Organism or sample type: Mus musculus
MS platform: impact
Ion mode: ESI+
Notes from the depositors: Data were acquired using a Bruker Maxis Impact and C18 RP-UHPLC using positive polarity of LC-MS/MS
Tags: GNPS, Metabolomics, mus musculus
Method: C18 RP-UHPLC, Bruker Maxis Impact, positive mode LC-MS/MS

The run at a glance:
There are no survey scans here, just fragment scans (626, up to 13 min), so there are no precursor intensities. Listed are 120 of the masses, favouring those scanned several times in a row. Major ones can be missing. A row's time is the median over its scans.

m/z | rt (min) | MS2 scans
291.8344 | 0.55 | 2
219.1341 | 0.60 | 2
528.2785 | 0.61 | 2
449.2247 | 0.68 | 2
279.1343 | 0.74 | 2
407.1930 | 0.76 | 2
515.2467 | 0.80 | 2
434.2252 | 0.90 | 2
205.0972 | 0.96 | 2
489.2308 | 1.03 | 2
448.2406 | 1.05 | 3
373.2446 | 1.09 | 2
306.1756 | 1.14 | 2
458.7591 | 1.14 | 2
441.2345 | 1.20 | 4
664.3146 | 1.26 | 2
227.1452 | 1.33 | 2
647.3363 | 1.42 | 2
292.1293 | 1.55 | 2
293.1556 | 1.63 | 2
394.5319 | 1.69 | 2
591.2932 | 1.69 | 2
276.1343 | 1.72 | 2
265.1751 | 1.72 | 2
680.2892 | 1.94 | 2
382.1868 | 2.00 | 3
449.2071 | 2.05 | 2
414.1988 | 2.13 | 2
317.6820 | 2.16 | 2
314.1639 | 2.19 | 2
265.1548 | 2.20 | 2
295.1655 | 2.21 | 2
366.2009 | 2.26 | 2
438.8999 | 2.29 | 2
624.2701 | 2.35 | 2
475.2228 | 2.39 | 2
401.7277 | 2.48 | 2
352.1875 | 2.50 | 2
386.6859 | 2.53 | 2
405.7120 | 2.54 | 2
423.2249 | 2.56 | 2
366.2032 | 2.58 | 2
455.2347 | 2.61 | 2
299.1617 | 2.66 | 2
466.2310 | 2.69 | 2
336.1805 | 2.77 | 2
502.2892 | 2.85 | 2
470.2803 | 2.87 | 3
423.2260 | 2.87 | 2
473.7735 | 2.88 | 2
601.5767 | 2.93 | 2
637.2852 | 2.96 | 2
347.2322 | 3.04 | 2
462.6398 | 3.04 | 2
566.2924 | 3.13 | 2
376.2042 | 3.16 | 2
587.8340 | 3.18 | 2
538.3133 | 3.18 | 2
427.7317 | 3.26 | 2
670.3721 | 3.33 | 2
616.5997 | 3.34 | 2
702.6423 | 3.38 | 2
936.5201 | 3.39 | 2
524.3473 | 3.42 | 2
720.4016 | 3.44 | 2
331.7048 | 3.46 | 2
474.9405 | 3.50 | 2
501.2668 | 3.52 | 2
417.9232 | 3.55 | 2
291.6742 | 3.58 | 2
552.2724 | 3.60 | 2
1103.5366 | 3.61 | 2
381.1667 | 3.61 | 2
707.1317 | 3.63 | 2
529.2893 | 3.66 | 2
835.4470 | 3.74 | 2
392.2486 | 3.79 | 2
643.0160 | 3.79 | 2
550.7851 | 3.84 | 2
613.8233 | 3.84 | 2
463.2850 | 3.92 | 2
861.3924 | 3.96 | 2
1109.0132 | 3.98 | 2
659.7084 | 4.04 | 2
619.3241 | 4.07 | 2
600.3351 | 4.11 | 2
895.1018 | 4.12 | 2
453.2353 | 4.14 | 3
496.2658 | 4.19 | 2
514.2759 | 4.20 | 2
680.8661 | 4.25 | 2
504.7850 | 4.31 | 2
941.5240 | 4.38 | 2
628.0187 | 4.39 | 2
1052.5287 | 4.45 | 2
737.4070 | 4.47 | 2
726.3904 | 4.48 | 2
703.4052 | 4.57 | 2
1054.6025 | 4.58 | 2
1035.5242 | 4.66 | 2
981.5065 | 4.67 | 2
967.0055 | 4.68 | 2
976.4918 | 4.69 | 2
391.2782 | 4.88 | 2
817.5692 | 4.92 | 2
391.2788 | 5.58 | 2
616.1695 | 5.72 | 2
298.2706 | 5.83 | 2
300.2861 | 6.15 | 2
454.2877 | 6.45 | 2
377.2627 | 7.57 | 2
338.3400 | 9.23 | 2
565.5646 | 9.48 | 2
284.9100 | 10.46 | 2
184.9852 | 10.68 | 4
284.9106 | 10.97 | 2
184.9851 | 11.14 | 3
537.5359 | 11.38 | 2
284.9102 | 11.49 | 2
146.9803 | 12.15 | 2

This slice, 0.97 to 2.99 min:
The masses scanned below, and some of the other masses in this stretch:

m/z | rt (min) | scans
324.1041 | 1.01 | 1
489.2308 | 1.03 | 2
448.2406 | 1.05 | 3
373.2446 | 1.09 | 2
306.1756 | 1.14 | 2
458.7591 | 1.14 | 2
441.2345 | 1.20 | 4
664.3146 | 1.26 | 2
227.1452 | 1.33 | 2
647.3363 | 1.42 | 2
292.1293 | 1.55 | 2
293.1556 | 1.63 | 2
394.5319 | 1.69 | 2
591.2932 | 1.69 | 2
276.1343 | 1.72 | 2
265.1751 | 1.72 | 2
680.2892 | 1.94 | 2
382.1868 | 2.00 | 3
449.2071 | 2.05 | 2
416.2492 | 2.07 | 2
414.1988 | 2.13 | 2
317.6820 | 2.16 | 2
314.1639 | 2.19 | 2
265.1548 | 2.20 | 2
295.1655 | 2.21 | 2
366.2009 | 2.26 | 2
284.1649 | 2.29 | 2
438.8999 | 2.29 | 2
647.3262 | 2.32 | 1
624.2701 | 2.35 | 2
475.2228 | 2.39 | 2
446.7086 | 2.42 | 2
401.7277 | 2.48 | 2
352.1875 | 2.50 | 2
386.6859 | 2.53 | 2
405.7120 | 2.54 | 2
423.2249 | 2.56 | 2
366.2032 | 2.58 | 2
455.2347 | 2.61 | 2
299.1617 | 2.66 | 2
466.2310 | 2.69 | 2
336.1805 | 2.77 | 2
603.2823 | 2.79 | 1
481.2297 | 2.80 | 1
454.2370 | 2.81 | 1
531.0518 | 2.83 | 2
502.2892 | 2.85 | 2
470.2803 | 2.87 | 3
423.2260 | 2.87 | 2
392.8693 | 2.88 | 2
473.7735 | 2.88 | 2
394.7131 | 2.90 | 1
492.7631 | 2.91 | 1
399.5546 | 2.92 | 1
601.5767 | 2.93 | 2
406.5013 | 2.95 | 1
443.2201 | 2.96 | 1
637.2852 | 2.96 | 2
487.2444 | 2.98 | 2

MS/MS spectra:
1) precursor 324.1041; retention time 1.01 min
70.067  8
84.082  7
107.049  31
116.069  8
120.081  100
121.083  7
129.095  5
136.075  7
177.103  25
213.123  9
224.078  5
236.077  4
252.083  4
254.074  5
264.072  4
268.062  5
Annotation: Small ions: 84.082 C5H10N+. Tentative formulas, best first: C10H18N3O9+ 0.37.

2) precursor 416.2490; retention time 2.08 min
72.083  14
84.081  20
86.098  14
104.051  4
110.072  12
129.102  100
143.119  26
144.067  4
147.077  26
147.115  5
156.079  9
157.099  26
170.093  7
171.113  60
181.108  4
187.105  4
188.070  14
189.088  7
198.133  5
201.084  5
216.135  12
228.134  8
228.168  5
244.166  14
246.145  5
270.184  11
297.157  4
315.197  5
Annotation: C18H34N5O6+; most likely C18H33N5O6 as [M+H]+. No structure assigned. (p = 0.92). Likely class: Polypeptides. This scan alone may not settle the call.
Structure candidates for C18H33N5O6 [M+H]+, most likely first: CCC(C)C(N)C(=O)NCC(=O)NC(C(=O)NC(C)C(=O)NCC(=O)O)C(C)C (17%); CC(C)CC(N)C(=O)NCC(=O)NC(C(=O)NC(C)C(=O)NCC(=O)O)C(C)C (in silico) (15%); not listed (68%)
Peak formulas, by exact mass: m/z 246.145 C10H20N3O4+; m/z 244.166 C11H22N3O3+; m/z 228.134 C10H18N3O3+; m/z 216.135 C9H18N3O3+; m/z 188.070 C9H8N4O+•; m/z 171.113 C8H15N2O2+; m/z 170.093 C7H12N3O2+; m/z 147.077 C5H11N2O3+; m/z 144.067 C6H10NO3+; m/z 110.072 C5H8N3+; m/z 86.098 C5H12N+; m/z 84.081 C5H10N+

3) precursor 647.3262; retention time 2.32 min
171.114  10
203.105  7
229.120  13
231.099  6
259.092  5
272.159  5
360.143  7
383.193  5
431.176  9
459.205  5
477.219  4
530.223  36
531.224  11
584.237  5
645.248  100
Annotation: Tentative composition C27H47N6O12+. This scan alone may not settle the call. Some main peaks are unassigned, so the spectrum may be mixed.

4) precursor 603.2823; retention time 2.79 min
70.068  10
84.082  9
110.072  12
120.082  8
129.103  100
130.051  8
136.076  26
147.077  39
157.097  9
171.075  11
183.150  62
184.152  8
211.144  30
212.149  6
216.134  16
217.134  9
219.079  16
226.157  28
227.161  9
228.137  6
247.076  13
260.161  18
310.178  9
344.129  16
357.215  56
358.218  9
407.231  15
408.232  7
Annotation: C25H43N6O9S+; most likely C25H42N6O9S as [M+H]+. No structure assigned. (p = 0.84). Likely class: Polypeptides. This scan alone may not settle the call.
Peak formulas, by exact mass: m/z 344.129 C14H22N3O5S+; m/z 260.161 C11H22N3O4+; m/z 217.134 C13H17N2O+; m/z 216.134 C9H18N3O3+; m/z 211.144 C11H19N2O2+; m/z 183.150 C10H19N2O+; m/z 171.075 C5H9N5O2+•; m/z 157.097 C7H13N2O2+; m/z 147.077 C5H11N2O3+; m/z 136.076 C8H10NO+; m/z 130.051 C5H8NO3+; m/z 110.072 C5H8N3+

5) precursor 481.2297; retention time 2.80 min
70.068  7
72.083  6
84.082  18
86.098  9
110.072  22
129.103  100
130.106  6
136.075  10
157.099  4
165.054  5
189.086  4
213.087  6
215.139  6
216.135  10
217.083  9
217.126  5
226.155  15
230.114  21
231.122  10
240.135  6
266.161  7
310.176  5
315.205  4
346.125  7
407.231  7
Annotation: C22H33N4O8+; most likely C22H32N4O8 as [M+H]+. No structure assigned. This scan alone may not settle the call. (p = 0.76).
Peak formulas, by exact mass: m/z 346.125 C13H20N3O8+; m/z 310.176 C15H24N3O4+; m/z 266.161 C11H24NO6+; m/z 240.135 C11H18N3O3+; m/z 230.114 C9H16N3O4+; m/z 226.155 C11H20N3O2+; m/z 217.083 C8H13N2O5+; m/z 216.135 C9H18N3O3+; m/z 215.139 C10H19N2O3+; m/z 213.087 C9H13N2O4+; m/z 136.075 C8H10NO+; m/z 110.072 C5H8N3+

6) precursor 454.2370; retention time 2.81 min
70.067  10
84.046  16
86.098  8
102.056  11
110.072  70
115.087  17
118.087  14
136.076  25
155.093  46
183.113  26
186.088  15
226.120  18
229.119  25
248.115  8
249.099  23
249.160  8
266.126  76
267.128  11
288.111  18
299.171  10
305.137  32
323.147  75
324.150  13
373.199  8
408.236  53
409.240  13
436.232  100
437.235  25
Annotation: Small ions: 136.076 C8H10NO+, 118.087 C5H12NO2+, 115.087 C5H11N2O+.

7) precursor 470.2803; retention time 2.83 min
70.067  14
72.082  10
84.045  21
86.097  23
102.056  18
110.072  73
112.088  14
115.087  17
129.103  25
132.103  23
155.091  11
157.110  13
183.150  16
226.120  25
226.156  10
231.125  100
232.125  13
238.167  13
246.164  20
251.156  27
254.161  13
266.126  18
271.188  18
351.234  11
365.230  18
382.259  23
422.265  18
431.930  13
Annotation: Small ions: 115.087 C5H11N2O+, 84.045 C4H6NO+.

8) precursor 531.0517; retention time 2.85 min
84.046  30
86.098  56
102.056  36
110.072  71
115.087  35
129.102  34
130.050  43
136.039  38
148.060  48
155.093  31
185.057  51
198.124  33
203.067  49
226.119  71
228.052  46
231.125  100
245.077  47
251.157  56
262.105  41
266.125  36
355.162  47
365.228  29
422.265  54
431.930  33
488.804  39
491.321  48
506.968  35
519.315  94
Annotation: Small ions: 155.093 C6H11N4O+, 130.050 C5H8NO3+, 115.087 C5H11N2O+.

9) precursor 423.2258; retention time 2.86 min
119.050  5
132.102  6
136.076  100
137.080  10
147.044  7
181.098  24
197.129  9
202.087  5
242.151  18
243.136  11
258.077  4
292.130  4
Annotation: Tentatively Tyr-Gln-Leu, CC(C)CC(NC(=O)C(CCC(N)=O)NC(=O)C(N)Cc1ccc(O)cc1)C(=O)O or a related isomer (C20H30N4O6, [M+H]+). (p = 0.52). Likely class: Carboxylic acids and derivatives.
Structure candidates for C20H30N4O6 [M+H]+, most likely first: Tyr-Gln-Leu, CC(C)CC(NC(=O)C(CCC(N)=O)NC(=O)C(N)Cc1ccc(O)cc1)C(=O)O (34%); Tyr-Gln-Ile, CCC(C)C(NC(=O)C(CCC(N)=O)NC(=O)C(N)Cc1ccc(O)cc1)C(=O)O (11%); not listed (55%)
Peak formulas, by exact mass: m/z 292.130 C14H18N3O4+; m/z 242.151 C11H20N3O3+; m/z 202.087 C12H12NO2+; m/z 197.129 C10H17N2O2+; m/z 181.098 C9H13N2O2+; m/z 147.044 C9H7O2+; m/z 136.076 C8H10NO+; m/z 132.102 C6H14NO2+; m/z 119.050 C8H7O+

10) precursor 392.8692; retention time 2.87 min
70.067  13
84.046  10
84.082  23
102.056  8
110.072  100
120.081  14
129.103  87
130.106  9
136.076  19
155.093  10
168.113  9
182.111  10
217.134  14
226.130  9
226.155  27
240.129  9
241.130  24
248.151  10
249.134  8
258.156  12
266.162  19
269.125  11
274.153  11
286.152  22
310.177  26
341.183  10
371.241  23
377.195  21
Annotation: Small ions: 168.113 C8H14N3O+, 155.093 C6H11N4O+, 136.076 C8H10NO+, 102.056 C4H8NO2+.

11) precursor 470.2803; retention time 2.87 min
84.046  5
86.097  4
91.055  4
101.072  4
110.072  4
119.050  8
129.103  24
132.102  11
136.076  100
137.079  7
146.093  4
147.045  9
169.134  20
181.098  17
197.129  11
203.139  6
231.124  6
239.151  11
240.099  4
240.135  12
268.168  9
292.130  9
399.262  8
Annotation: Small ions: 169.134 C9H17N2O+, 136.076 C8H10NO+, 132.102 C6H14NO2+.

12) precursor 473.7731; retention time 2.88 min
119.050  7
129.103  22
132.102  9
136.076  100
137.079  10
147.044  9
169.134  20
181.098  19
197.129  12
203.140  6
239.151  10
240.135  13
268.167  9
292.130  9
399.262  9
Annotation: Small ions: 169.134 C9H17N2O+, 136.076 C8H10NO+, 132.102 C6H14NO2+.

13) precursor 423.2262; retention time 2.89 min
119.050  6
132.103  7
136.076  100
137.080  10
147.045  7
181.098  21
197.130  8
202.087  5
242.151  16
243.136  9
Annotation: Tentatively Tyr-Gln-Leu, CC(C)CC(NC(=O)C(CCC(N)=O)NC(=O)C(N)Cc1ccc(O)cc1)C(=O)O or a related isomer (C20H30N4O6, [M+H]+). (p = 0.52). Likely class: Carboxylic acids and derivatives. This scan alone may not settle the call.
Structure candidates for C20H30N4O6 [M+H]+, most likely first: Tyr-Gln-Leu, CC(C)CC(NC(=O)C(CCC(N)=O)NC(=O)C(N)Cc1ccc(O)cc1)C(=O)O (28%); Tyr-Gln-Ile, CCC(C)C(NC(=O)C(CCC(N)=O)NC(=O)C(N)Cc1ccc(O)cc1)C(=O)O (9%); not listed (63%)
Peak formulas, by exact mass: m/z 242.151 C11H20N3O3+; m/z 202.087 C12H12NO2+; m/z 197.130 C10H17N2O2+; m/z 181.098 C9H13N2O2+; m/z 147.045 C9H7O2+; m/z 136.076 C8H10NO+; m/z 132.103 C6H14NO2+; m/z 119.050 C8H7O+

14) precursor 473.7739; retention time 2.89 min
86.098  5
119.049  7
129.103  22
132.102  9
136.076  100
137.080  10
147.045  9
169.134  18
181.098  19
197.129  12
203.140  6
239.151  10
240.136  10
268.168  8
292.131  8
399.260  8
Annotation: Small ions: 169.134 C9H17N2O+, 136.076 C8H10NO+, 132.102 C6H14NO2+.

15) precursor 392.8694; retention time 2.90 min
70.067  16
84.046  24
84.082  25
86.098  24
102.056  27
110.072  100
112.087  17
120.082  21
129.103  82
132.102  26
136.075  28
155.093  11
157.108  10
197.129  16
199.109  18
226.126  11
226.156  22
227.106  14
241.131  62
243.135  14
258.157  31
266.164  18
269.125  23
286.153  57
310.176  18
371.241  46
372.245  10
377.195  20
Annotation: Small ions: 157.108 C6H13N4O+, 155.093 C6H11N4O+, 132.102 C6H14NO2+.

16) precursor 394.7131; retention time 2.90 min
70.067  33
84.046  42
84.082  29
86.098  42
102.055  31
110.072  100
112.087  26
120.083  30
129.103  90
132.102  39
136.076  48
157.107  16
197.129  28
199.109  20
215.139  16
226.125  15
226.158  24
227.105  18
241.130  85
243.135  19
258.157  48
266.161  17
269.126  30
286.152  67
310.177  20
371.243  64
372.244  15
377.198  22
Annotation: Small ions: 136.076 C8H10NO+, 112.087 C5H10N3+, 102.055 C4H8NO2+.

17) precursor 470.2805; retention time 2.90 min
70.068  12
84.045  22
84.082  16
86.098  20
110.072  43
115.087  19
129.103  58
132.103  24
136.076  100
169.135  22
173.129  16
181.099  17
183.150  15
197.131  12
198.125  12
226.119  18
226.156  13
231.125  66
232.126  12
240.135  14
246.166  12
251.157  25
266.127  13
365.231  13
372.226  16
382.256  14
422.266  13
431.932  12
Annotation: Small ions: 169.135 C9H17N2O+, 136.076 C8H10NO+, 132.103 C6H14NO2+, 115.087 C5H11N2O+.

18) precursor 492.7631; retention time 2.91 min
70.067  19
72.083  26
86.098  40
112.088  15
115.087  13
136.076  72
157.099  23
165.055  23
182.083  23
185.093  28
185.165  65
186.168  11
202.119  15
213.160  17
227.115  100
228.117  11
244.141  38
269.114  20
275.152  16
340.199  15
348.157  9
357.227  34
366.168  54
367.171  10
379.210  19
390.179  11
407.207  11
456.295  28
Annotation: Small ions: 136.076 C8H10NO+, 115.087 C5H11N2O+.

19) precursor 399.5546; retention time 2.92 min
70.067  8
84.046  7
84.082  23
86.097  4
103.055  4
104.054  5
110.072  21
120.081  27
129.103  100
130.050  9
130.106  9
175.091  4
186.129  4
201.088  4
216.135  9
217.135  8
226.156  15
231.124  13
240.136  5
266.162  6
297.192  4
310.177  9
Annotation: Small ions: 130.050 C5H8NO3+.

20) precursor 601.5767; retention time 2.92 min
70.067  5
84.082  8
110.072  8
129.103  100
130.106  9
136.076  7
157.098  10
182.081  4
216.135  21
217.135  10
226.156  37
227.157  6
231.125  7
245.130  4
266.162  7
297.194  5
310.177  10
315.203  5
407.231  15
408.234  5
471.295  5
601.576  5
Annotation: Small ions: 136.076 C8H10NO+.

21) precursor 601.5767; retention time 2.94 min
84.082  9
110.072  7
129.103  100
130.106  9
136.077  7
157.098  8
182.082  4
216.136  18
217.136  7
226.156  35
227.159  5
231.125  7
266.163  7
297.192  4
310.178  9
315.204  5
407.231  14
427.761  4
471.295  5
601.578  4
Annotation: Small ions: 157.098 C7H13N2O2+.

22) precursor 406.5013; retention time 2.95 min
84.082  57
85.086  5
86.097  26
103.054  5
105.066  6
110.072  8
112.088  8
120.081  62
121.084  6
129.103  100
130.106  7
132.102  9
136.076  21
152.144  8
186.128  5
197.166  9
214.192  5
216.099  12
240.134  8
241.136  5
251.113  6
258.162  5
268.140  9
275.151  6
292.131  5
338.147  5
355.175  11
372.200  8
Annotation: Small ions: 136.076 C8H10NO+, 132.102 C6H14NO2+, 105.066 C3H9N2O2+.

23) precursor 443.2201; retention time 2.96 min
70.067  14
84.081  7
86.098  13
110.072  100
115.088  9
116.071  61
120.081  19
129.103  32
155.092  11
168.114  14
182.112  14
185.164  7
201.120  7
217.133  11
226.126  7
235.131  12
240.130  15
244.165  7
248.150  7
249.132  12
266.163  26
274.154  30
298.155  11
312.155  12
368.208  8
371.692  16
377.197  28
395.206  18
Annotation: Small ions: 116.071 C5H10NO2+, 84.081 C5H10N+.

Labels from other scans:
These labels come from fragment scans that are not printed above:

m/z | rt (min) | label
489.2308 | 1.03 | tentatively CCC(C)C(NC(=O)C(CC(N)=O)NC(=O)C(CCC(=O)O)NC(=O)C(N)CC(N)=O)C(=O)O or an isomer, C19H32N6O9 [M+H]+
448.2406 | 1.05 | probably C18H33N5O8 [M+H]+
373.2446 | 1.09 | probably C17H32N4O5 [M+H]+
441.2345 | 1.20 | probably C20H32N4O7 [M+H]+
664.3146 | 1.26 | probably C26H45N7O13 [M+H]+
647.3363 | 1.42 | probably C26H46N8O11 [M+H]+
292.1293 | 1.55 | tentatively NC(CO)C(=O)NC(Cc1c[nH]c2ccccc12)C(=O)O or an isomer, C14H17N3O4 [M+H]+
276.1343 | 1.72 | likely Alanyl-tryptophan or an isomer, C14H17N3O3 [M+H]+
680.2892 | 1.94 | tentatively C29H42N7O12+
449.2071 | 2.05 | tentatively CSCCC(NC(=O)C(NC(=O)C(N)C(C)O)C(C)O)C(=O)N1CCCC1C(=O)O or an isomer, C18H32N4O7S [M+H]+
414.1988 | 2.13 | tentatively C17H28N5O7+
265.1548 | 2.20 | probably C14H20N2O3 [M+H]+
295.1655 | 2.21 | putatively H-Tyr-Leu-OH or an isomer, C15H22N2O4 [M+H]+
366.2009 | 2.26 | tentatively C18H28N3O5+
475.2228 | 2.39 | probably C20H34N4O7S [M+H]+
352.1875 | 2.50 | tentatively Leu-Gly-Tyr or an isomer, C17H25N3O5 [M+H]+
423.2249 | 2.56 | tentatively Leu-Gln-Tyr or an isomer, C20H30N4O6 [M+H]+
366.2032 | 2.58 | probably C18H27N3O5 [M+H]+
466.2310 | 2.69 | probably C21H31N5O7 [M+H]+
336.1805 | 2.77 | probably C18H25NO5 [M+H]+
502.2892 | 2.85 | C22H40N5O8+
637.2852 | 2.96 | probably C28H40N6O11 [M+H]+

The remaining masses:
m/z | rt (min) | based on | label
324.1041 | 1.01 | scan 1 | unknown
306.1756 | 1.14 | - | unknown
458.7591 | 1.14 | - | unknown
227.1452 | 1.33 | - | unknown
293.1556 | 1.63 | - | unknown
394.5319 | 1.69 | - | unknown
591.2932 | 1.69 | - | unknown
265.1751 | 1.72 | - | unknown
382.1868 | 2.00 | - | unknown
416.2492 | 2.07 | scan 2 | probably C18H33N5O6 [M+H]+
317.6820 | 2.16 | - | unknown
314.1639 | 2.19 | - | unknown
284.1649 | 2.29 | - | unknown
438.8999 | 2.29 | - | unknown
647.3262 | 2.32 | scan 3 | tentatively C27H47N6O12+ (the spectrum may be mixed)
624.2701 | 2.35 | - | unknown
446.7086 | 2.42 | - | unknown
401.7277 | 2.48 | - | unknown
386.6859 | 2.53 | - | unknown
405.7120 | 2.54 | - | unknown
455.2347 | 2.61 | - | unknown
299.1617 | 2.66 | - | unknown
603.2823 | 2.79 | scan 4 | probably C25H42N6O9S [M+H]+
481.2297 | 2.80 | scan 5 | probably C22H32N4O8 [M+H]+
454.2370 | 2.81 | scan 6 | unknown
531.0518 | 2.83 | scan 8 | unknown
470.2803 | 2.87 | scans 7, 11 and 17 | unknown
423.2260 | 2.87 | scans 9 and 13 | tentatively Tyr-Gln-Leu or an isomer, C20H30N4O6 [M+H]+
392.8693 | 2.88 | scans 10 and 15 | unknown
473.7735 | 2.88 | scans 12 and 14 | unknown
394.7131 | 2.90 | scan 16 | unknown
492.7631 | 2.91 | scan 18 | unknown
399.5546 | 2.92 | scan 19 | unknown
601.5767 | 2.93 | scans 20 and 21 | unknown
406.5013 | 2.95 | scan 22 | unknown
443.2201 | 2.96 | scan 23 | unknown
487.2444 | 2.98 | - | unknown